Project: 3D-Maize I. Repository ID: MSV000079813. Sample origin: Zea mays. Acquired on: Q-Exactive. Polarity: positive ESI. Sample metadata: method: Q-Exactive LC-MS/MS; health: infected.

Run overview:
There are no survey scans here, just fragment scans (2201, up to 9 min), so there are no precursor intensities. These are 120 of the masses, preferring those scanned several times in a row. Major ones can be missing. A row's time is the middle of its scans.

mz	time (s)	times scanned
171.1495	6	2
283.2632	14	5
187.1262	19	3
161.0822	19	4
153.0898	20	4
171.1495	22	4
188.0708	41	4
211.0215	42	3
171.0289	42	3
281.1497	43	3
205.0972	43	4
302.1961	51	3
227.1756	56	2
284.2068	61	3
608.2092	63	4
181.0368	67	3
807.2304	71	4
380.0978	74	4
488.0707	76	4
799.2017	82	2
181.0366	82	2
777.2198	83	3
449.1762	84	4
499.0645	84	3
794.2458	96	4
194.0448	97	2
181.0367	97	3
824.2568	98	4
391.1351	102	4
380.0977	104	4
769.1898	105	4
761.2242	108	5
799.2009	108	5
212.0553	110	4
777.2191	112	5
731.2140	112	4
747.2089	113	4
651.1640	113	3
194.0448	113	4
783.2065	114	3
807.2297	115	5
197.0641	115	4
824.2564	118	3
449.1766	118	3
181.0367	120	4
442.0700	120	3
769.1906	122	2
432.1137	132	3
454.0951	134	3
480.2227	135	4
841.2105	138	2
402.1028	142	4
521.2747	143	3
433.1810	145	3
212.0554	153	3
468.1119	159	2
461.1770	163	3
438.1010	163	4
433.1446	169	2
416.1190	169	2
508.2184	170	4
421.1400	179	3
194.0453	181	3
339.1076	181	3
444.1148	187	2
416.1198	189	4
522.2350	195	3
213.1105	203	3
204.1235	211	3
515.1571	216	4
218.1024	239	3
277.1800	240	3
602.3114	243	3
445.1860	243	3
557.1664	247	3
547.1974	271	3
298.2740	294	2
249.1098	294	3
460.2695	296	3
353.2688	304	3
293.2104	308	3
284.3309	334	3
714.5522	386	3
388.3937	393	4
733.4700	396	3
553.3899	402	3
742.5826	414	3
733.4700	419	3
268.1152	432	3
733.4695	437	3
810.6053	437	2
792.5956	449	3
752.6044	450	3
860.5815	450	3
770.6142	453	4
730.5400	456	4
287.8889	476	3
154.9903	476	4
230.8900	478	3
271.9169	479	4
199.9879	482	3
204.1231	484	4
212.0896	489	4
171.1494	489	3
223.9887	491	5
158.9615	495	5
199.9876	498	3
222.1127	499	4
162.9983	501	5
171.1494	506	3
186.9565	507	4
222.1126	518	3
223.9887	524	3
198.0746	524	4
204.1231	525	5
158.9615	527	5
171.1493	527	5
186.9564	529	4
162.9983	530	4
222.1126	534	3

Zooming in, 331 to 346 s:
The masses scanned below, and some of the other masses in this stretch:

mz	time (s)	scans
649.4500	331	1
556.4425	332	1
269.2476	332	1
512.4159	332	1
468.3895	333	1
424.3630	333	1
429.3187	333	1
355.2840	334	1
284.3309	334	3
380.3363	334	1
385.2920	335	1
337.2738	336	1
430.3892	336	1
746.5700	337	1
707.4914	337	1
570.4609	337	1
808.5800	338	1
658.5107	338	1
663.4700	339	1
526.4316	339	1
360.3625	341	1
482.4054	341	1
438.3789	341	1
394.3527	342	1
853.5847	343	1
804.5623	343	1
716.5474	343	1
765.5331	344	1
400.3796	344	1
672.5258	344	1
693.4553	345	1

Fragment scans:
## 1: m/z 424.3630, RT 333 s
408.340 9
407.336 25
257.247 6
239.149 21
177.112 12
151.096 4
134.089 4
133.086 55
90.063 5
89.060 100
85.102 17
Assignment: [M+NH4]+ of C22H46O6; probably Laureth-5, CCCCCCCCCCCCOCCOCCOCCOCCOCCO or a near isomer. Estimated probability 0.82. Likely class: Organooxygen compounds.
Peaks: 407.336: C22H47O6+ loss of NH3; 239.149: C10H23O6+; 151.096: C6H15O4+; 85.102: C6H13+

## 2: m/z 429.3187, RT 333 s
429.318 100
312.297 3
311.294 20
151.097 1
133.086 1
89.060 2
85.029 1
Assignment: Appears at about the same time as scan 1, and together they fit one molecule, C22H46O6, as [M+NH4]+ there and [M+Na]+ here. Without that clue: Candidate ion formulas, none certain: C22H46NaO6+, score 0.15. By mass alone: 89.060 C4H9O2+, 85.029 C4H5O2+.

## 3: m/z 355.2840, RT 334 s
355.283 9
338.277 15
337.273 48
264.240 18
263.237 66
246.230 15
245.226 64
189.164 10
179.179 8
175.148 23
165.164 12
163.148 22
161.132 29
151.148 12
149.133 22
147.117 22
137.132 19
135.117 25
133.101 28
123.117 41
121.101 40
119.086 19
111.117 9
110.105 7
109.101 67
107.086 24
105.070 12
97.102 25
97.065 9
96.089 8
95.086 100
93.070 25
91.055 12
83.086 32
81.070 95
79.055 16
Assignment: Ion C21H39O4+, likely [M+H]+ of C21H38O4; structure open. Estimated probability 0.96.
Peaks: 355.283: C21H39O4+ (precursor); 337.273: C21H37O3+ loss of H2O; 263.237: C18H31O+ loss of C3H8O3; 245.226: C18H29+; 189.164: C14H21+; 179.179: C13H23+; 175.148: C13H19+; 165.164: C12H21+; 163.148: C12H19+; 161.132: C12H17+; 151.148: C11H19+; 149.133: C11H17+; 147.117: C11H15+; 137.132: C10H17+; 135.117: C10H15+; 133.101: C10H13+; 123.117: C9H15+; 121.101: C9H13+; 119.086: C9H11+; 111.117: C8H15+; 109.101: C8H13+; 107.086: C8H11+; 105.070: C8H9+; 97.102: C7H13+; 97.065: C6H9O+; 95.086: C7H11+; 93.070: C7H9+; 91.055: C7H7+; 83.086: C6H11+; 81.070: C6H9+; 79.055: C6H7+

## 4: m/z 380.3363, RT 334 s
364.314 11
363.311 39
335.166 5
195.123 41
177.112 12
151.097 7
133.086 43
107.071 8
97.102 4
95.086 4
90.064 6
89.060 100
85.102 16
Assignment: [M+NH4]+ of C20H42O5; probably 3,6,9,12-Tetraoxatetracosan-1-ol, CCCCCCCCCCCCOCCOCCOCCOCCO or a near isomer. Estimated probability 0.82. Likely class: Organooxygen compounds.
Peaks: 363.311: C20H43O5+ loss of NH3; 195.123: C8H19O5+; 151.097: C6H15O4+; 107.071: C4H11O3+; 97.102: C7H13+; 95.086: C7H11+; 85.102: C6H13+

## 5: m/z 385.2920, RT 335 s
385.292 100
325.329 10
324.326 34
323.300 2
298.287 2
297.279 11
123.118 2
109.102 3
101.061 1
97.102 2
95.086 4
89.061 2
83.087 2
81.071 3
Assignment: Comes out with scan 4, and together they fit one molecule, C20H42O5, as [M+NH4]+ there and [M+Na]+ here. The ion is then C20H42NaO5+.

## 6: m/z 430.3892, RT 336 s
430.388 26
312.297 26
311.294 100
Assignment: [M]+ of C25H52NO4; a weak lead is bis(2-hydroxyethyl)-methyl-(2-octadecanoyloxyethyl)azanium, CCCCCCCCCCCCCCCCCC(=O)OCC[N+](C)(CCO)CCO or something close to it. Estimated probability 0.62.
Peaks: 430.388: C25H52NO4+ (precursor); 311.294: C20H39O2+

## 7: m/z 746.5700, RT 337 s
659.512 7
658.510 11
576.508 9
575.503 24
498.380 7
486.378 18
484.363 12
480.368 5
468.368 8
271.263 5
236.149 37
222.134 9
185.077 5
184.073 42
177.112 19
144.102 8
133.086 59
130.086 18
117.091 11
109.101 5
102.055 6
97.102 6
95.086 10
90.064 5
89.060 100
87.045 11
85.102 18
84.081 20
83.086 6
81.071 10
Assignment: A weak lead: PC 33:1, C41H80NO8P, [M+H]+. Estimated probability 0.58.
Peaks: 658.510: C41H71O4P+•; 575.503: C37H67O4+; 468.368: C27H50NO5+; 271.263: C17H35O2+; 236.149: C10H22NO5+; 222.134: C9H20NO5+; 184.073: C5H15NO4P+; 144.102: C7H14NO2+; 130.086: C6H12NO2+; 117.091: C6H13O2+; 109.101: C8H13+; 102.055: C4H8NO2+; 97.102: C7H13+; 95.086: C7H11+; 87.045: C4H7O2+; 85.102: C6H13+; 84.081: C5H10N+; 83.086: C6H11+; 81.071: C6H9+

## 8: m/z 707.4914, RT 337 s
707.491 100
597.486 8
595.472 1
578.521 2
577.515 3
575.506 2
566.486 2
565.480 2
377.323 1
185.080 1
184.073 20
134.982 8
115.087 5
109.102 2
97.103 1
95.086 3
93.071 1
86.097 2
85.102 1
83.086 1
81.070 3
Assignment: By mass alone: 115.087 C5H11N2O+, 109.102 C8H13+, 95.086 C7H11+, 86.097 C5H12N+, 83.086 C6H11+, 81.070 C6H9+.

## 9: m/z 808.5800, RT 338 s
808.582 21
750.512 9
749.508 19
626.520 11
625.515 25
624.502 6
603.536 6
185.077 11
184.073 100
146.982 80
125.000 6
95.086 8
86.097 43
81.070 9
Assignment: Tentative composition C44H84NNaO8P+. Estimated probability 0.74. Likely class: Glycerophospholipids. This scan alone may not settle the call.
Peaks: 808.582: C44H84NNaO8P+ (precursor); 749.508: C41H75NaO8P+ loss of C3H9N; 146.982: C2H5NaO4P+; 95.086: C7H11+; 86.097: C5H12N+; 81.070: C6H9+

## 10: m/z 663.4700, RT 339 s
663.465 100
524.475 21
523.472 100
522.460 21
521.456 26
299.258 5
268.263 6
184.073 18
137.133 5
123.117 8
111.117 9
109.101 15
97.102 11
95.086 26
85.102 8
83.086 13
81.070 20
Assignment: By mass alone: 137.133 C10H17+, 123.117 C9H15+, 111.117 C8H15+, 109.101 C8H13+, 97.102 C7H13+, 95.086 C7H11+, 85.102 C6H13+, 83.086 C6H11+, 81.070 C6H9+.

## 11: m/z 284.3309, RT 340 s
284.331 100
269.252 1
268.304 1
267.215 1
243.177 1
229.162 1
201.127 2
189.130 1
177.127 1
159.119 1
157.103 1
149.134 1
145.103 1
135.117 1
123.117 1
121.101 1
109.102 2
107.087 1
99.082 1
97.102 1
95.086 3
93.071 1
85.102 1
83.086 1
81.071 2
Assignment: The ion is C19H42N+.

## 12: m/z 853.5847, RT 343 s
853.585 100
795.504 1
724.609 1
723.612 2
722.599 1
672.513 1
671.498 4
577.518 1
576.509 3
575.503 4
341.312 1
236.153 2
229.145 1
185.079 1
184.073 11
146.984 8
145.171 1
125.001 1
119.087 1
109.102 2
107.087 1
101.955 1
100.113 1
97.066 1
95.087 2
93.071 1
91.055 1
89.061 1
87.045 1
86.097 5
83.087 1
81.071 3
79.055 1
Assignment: By mass alone: 145.171 C8H21N2+, 119.087 C9H11+, 89.061 C4H9O2+, 87.045 C4H7O2+, 86.097 C5H12N+, 83.087 C6H11+.

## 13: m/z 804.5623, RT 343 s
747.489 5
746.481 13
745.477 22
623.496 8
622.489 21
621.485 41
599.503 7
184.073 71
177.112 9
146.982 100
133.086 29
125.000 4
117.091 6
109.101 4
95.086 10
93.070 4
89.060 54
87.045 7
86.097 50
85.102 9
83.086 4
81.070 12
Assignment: By mass alone: 95.086 C7H11+, 89.060 C4H9O2+, 87.045 C4H7O2+, 86.097 C5H12N+, 85.102 C6H13+, 81.070 C6H9+.

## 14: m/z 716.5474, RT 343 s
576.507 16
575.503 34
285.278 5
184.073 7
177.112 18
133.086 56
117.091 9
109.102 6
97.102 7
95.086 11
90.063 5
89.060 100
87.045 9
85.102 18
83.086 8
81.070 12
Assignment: By mass alone: 109.102 C8H13+, 97.102 C7H13+, 95.086 C7H11+, 89.060 C4H9O2+, 87.045 C4H7O2+, 85.102 C6H13+, 83.086 C6H11+, 81.070 C6H9+.

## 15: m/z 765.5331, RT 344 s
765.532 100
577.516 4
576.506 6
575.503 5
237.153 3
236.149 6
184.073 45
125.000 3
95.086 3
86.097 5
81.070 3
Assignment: By mass alone: 95.086 C7H11+, 86.097 C5H12N+, 81.070 C6H9+.

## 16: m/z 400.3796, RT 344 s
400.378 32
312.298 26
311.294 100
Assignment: [M]+ of C24H50NO3; a weak lead is 2-hydroxyethyl-dimethyl-(2-octadecanoyloxyethyl)azanium, CCCCCCCCCCCCCCCCCC(=O)OCC[N+](C)(C)CCO or something close to it. Estimated probability 0.59.
Peaks: 400.378: C24H50NO3+ (precursor); 311.294: C20H39O2+ loss of C4H11NO

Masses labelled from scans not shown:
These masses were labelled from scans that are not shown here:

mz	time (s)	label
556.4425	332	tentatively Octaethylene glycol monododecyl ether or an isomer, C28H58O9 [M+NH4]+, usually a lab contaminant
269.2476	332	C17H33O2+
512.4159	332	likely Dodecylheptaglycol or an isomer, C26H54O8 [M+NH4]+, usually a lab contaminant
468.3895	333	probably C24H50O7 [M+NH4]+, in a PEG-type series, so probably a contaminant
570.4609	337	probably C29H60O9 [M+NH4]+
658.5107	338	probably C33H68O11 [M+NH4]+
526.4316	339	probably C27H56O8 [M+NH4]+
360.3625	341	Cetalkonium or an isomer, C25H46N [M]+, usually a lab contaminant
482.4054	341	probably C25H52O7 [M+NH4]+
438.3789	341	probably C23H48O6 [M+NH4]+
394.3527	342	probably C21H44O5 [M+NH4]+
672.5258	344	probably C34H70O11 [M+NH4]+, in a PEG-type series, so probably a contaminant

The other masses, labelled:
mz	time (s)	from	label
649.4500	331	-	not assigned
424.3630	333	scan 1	likely Laureth-5 or an isomer, C22H46O6 [M+NH4]+, usually a lab contaminant
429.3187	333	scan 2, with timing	probably [M+Na]+ of the molecule that gives 424.3630 (likely Laureth-5 or an isomer), usually a lab contaminant
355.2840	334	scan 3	probably C21H38O4 [M+H]+
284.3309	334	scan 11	probably C19H42N+
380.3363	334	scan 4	likely 3,6,9,12-Tetraoxatetracosan-1-ol or an isomer, C20H42O5 [M+NH4]+, usually a lab contaminant
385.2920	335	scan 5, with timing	probably [M+Na]+ of the molecule that gives 380.3363 (likely 3,6,9,12-Tetraoxatetracosan-1-ol or an isomer), usually a lab contaminant
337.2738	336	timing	probably [M+H-H2O]+ of the molecule that gives 355.2840 (C21H38O4)
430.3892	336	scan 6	tentatively bis(2-hydroxyethyl)-methyl-(2-octadecanoyloxyethyl)azanium or an isomer, C25H52NO4 [M]+, usually a lab contaminant
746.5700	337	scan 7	tentatively PC 33:1, C41H80NO8P [M+H]+
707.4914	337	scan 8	not assigned
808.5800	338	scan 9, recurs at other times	tentatively C44H84NNaO8P+ (perhaps background, or a peak's tail)
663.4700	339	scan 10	not assigned
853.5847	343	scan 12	not assigned
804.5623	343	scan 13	not assigned
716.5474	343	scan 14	not assigned
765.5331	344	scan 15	not assigned
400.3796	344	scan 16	tentatively 2-hydroxyethyl-dimethyl-(2-octadecanoyloxyethyl)azanium or an isomer, C24H50NO3 [M]+, usually a lab contaminant
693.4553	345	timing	probably [M+K]+ of the molecule that gives 672.5258 (C34H70O11), in a PEG-type series, so probably a contaminant

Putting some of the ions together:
- At 333 s, 2 masses probably come from one molecule, likely Laureth-5 or an isomer (C22H46O6), usually a lab contaminant: 424.3630 [M+NH4]+ and 429.3187 [M+Na]+.
- At 334 s, 2 masses probably come from one molecule, C21H38O4: 355.2840 [M+H]+ and 337.2738 [M+H-H2O]+.
- At 334 s, 2 masses probably come from one molecule, likely 3,6,9,12-Tetraoxatetracosan-1-ol or an isomer (C20H42O5), usually a lab contaminant: 380.3363 [M+NH4]+ and 385.2920 [M+Na]+.
- At 344 s, 2 masses probably come from one molecule, C34H70O11, in a PEG-type series, so probably a contaminant: 672.5258 [M+NH4]+ and 693.4553 [M+K]+.